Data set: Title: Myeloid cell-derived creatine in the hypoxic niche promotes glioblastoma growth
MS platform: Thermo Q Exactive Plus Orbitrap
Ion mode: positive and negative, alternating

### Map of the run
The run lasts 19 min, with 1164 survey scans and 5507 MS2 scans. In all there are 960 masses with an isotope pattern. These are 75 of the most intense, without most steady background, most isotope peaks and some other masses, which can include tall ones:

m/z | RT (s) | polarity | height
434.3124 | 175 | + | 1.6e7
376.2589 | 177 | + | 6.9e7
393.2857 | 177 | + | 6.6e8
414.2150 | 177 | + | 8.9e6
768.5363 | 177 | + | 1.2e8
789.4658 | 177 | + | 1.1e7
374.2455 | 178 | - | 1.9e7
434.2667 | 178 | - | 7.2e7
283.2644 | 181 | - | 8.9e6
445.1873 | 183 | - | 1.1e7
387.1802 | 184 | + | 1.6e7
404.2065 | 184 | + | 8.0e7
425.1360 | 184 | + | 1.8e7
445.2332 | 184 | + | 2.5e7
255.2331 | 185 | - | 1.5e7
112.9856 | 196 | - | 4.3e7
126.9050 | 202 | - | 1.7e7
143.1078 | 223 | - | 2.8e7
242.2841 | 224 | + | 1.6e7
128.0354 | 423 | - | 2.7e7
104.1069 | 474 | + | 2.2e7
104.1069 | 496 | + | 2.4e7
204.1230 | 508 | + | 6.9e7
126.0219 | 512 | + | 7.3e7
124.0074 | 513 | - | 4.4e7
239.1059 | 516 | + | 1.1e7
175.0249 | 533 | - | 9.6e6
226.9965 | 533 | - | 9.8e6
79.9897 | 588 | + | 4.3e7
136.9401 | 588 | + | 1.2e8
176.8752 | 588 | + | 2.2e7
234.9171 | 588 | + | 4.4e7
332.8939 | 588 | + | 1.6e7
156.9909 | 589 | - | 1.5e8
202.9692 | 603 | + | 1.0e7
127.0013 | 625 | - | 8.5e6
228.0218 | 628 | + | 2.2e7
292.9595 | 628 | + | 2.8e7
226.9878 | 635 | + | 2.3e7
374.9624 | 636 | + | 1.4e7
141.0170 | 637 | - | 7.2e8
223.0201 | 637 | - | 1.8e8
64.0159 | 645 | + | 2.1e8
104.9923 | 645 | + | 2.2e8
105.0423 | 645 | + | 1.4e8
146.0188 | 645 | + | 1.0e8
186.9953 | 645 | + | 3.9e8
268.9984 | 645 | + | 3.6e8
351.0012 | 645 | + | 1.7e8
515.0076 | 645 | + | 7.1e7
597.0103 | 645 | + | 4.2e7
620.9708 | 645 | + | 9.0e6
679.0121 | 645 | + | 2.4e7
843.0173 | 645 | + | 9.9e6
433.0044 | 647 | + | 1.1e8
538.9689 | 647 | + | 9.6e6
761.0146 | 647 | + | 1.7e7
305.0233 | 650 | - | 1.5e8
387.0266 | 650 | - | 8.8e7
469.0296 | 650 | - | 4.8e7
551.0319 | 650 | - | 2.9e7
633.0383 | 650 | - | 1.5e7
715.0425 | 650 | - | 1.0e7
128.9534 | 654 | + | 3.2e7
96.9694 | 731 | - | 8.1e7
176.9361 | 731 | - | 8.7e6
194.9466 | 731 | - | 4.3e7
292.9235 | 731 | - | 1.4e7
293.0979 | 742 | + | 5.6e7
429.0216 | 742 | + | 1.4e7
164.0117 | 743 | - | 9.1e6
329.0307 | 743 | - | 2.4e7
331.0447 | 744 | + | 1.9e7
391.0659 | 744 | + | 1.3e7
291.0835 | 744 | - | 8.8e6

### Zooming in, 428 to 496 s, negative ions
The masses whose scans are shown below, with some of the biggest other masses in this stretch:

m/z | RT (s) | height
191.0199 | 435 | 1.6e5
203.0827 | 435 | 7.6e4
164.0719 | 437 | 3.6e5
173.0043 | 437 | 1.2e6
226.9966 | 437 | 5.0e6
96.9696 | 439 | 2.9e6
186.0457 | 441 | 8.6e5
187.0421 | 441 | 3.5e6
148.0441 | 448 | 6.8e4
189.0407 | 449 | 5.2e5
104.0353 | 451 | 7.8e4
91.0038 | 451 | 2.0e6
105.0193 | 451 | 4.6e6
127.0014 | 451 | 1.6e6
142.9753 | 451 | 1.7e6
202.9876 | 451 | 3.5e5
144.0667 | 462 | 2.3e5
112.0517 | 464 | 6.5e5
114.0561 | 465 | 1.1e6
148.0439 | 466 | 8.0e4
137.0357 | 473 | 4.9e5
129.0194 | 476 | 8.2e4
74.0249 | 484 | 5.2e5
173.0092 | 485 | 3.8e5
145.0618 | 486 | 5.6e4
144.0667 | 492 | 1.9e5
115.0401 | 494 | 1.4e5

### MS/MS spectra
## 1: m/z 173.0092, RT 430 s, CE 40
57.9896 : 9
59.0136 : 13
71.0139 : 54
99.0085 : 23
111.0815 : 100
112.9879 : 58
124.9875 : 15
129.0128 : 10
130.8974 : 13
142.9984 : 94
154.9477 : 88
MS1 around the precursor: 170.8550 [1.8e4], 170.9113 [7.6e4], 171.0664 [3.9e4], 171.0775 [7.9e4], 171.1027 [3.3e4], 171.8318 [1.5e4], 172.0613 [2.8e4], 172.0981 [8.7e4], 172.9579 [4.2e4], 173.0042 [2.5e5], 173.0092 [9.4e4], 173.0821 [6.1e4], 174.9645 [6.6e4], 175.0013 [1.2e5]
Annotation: Composition C6H5O6-; not identified further. Confidence 1.00. Likely class: Lactones. The spectrum may be mixed.
Annotated peaks:
59.0136 C2H3O2-
71.0139 C3H3O2-
99.0085 C4H3O3-
112.9879 C4HO4-
142.9984 C5H3O5-

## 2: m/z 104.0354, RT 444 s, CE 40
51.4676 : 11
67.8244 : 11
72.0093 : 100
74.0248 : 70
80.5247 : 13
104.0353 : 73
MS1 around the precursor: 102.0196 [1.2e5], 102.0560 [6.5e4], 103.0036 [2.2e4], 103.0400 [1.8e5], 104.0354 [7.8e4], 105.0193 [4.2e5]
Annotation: [M-H]- of C3H7NO3; a weak lead is SERINE, NC(CO)C(=O)O or something close to it. Confidence 0.62. Likely class: Carboxylic acids and derivatives.
Possible structures for C3H7NO3 [M-H]- (probability):
SERINE, NC(CO)C(=O)O, p=0.44
other, p=0.56
Annotated peaks:
72.0093 C2H2NO2-
74.0248 C2H4NO2-
104.0353 precursor

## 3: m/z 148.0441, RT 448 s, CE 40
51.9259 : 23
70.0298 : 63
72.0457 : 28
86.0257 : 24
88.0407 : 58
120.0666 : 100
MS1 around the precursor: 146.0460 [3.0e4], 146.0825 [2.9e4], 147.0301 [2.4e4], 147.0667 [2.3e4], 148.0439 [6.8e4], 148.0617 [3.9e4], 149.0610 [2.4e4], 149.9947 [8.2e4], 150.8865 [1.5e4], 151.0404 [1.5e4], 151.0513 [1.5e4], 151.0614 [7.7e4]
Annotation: Composition C5H10NO2S-; not identified further. Confidence 0.94.
Annotated peaks:
70.0298 C3H4NO-
72.0457 C3H6NO-
86.0257 C3H4NO2-
88.0407 C3H6NO2-

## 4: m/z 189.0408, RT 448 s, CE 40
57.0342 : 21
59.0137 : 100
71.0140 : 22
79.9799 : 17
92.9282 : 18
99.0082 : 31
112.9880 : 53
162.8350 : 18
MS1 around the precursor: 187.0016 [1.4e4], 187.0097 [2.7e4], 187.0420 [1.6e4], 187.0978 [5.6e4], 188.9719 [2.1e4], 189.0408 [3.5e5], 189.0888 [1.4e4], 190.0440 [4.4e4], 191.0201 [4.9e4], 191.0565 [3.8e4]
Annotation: Ion formula probably C7H9O6-. Confidence 0.68.
Possible structures for C7H10O6 [M-H]- (probability):
4-(2,3-dihydroxypropoxy)-4-oxobut-2-enoic acid, O=C(O)C=CC(=O)OCC(O)CO, p=0.13
other, p=0.87
Annotated peaks:
57.0342 C3H5O-
59.0137 C2H3O2-
71.0140 C3H3O2-
99.0082 C4H3O3-
112.9880 C4HO4-

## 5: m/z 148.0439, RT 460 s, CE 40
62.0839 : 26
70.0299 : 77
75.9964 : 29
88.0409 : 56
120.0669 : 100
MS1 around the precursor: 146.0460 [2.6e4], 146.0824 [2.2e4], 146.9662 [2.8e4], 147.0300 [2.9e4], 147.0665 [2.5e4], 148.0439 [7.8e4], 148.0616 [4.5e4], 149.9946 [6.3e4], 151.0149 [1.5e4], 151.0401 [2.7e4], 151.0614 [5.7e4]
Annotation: Composition C5H10NO2S-; not identified further.

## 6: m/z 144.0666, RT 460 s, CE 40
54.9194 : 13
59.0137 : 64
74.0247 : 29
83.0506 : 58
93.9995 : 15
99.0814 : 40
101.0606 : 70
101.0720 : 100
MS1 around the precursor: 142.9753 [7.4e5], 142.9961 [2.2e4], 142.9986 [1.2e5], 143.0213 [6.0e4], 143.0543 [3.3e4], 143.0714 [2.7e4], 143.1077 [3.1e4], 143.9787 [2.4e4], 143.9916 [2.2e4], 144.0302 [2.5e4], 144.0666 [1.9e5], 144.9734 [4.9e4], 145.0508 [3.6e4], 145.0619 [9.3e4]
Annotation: Likely formula C6H11NO3 ([M-H]-, ion C6H10NO3-). Confidence 0.91.
Annotated peaks:
59.0137 C2H3O2-
74.0247 C2H4NO2-
83.0506 C5H7O-
101.0606 C5H9O2-

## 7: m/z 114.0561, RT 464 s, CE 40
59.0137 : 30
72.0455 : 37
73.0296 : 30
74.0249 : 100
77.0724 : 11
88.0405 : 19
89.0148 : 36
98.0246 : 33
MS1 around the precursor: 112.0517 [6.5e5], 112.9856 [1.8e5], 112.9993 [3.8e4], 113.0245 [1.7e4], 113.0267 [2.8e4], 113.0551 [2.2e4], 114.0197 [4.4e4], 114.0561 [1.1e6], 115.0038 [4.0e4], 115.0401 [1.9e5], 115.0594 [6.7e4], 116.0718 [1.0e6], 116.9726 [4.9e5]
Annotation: Likely formula C5H9NO2 ([M-H]-, ion C5H8NO2-). Confidence 0.90.
Possible structures for C5H9NO2 [M-H]- (probability):
N-Methyldiacetamide, CC(=O)N(C)C(C)=O, p=0.06
2-(prop-1-en-2-ylamino)acetic acid, C=C(C)NCC(=O)O, p=0.06
N-hydroxy-N-prop-1-en-2-ylacetamide, C=C(C)N(O)C(C)=O, p=0.03
N-(2-oxopropyl)acetamide, CC(=O)CNC(C)=O, p=0.03
other, p=0.82
Annotated peaks:
59.0137 C2H3O2-
72.0455 C3H6NO-
73.0296 C3H5O2-
74.0249 C2H4NO2-
88.0405 C3H6NO2-
98.0246 C4H4NO2-

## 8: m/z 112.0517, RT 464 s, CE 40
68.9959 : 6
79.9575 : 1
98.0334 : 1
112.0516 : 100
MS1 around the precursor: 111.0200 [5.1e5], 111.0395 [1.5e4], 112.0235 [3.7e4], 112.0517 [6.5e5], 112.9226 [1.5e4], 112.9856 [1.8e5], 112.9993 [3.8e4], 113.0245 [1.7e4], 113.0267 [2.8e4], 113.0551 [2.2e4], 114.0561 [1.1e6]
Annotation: Ion formula probably C4H6N3O-.

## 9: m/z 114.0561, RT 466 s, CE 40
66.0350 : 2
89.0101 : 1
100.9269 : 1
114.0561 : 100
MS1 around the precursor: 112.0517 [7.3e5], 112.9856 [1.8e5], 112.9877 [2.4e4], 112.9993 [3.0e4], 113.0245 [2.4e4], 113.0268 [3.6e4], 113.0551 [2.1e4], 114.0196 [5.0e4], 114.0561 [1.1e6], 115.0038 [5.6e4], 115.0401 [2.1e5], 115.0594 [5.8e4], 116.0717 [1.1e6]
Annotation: Likely formula C5H9NO2 ([M-H]-, ion C5H8NO2-).

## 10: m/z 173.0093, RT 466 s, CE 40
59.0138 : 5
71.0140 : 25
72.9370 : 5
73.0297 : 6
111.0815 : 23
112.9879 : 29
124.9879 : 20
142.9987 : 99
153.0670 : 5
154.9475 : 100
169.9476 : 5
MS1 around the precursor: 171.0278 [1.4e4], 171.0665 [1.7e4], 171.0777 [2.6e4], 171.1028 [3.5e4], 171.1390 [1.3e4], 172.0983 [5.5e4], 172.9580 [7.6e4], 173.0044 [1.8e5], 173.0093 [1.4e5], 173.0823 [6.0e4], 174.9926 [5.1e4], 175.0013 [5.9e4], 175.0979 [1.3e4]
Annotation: Composition C6H5O6-; not identified further. Confidence 1.00. Likely class: Lactones. The spectrum may be mixed.
Annotated peaks:
59.0138 C2H3O2-
71.0140 C3H3O2-
73.0297 C3H5O2-
112.9879 C4HO4-
142.9987 C5H3O5-

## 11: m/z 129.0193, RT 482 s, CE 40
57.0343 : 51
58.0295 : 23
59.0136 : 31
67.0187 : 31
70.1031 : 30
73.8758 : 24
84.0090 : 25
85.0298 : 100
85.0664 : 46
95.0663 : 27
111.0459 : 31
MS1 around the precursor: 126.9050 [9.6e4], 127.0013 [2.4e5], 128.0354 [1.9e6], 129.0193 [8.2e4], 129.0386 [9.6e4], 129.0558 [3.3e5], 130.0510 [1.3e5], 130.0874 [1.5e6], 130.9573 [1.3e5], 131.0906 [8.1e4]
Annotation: Likely formula C5H6O4 ([M-H]-, ion C5H5O4-). A better scan would help confirm this. Confidence 0.87. The spectrum may be mixed.
Possible structures for C5H6O4 [M-H]- (probability):
Acetylpyruvic acid, CC(=O)CC(=O)C(=O)O, p=0.31
4,5-dihydroxy-3-methyl-3H-furan-2-one, CC1C(=O)OC(O)=C1O, p=0.07
other, p=0.62
Annotated peaks:
57.0343 C3H5O-
59.0136 C2H3O2-
67.0187 C4H3O-
85.0298 C4H5O2-

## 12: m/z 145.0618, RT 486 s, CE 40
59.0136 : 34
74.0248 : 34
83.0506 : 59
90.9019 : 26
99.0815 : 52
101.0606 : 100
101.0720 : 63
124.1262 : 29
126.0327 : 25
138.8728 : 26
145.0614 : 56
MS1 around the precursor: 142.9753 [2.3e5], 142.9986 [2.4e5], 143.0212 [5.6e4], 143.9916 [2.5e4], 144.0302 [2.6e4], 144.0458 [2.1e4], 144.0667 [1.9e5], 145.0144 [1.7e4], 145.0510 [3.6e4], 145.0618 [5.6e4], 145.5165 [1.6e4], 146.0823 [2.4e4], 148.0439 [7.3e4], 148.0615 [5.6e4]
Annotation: Likely formula C5H10N2O3 ([M-H]-, ion C5H9N2O3-). The spectrum may be mixed.

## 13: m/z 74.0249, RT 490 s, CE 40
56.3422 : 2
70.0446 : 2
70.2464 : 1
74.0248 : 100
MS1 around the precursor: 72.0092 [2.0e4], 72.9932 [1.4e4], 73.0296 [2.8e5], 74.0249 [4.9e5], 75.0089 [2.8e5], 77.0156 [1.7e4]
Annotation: Composition C2H4NO2-; not identified further. May be an in-source fragment.

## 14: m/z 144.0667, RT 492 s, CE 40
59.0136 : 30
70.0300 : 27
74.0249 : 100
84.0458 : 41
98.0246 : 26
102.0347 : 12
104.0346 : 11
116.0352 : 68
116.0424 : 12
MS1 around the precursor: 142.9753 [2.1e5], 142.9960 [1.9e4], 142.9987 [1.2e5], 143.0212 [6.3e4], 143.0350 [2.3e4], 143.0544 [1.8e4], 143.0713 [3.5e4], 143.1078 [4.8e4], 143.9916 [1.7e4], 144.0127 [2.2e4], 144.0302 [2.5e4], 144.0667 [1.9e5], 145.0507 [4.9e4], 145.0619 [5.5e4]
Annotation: Composition C6H10NO3-; not identified further. Confidence 1.00. Likely class: Carboxylic acids and derivatives.
Annotated peaks:
59.0136 C2H3O2-
70.0300 C3H4NO-
74.0249 C2H4NO2-
84.0458 C4H6NO-
98.0246 C4H4NO2-
104.0346 C3H6NO3-
116.0352 C4H6NO3-

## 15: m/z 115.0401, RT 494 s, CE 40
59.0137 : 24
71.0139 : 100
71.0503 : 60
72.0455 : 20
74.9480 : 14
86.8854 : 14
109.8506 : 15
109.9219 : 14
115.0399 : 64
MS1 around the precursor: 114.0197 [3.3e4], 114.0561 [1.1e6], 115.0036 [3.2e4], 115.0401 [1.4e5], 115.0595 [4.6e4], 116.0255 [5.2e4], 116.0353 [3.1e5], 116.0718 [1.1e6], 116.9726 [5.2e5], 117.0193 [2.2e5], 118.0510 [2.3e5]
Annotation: Likely formula C5H8O3 ([M-H]-, ion C5H7O3-). Confidence 0.90.
Possible structures for C5H8O3 [M-H]- (probability):
5-oxopentanoate, O=CCCCC(=O)O, p=0.16
other, p=0.84
Annotated peaks:
59.0137 C2H3O2-
71.0139 C3H3O2-
71.0503 C4H7O-
115.0399 precursor

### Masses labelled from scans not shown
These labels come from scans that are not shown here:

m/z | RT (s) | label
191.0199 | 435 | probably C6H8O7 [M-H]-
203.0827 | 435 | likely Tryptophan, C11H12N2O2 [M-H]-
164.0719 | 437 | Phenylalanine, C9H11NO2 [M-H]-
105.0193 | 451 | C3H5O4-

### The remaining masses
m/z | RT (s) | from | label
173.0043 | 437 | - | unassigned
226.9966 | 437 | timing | probably [M+Cl]- of the molecule that gives 191.0199 (C6H8O7)
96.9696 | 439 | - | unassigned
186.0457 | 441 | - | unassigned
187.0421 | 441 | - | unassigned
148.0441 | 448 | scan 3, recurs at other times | C5H10NO2S- (perhaps background, or a peak's tail)
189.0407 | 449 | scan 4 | tentatively C7H9O6-
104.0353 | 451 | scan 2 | tentatively SERINE or an isomer, C3H7NO3 [M-H]-
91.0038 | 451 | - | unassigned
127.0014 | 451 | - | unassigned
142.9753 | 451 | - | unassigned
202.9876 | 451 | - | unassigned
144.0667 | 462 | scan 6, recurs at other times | probably C6H11NO3 [M-H]- (perhaps background, or a peak's tail)
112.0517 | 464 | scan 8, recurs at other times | tentatively C4H6N3O- (perhaps background, or a peak's tail)
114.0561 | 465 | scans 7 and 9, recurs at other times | probably C5H9NO2 [M-H]- (perhaps background, or a peak's tail)
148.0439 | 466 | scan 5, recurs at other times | probably C5H10NO2S- (perhaps background, or a peak's tail)
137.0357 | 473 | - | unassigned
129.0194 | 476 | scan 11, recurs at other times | probably C5H6O4 [M-H]- (the spectrum may be mixed) (perhaps background, or a peak's tail)
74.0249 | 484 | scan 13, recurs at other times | probably C2H4NO2- (perhaps background, or a peak's tail)
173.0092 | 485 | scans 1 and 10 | C6H5O6- (the spectrum may be mixed)
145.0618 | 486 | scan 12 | probably C5H10N2O3 [M-H]- (the spectrum may be mixed)
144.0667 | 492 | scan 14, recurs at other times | C6H10NO3- (perhaps background, or a peak's tail)
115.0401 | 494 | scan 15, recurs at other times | probably C5H8O3 [M-H]- (perhaps background, or a peak's tail)

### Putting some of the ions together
- At 435 s, 2 masses probably come from one molecule, C6H8O7: 191.0199 [M-H]- and 226.9966 [M+Cl]-.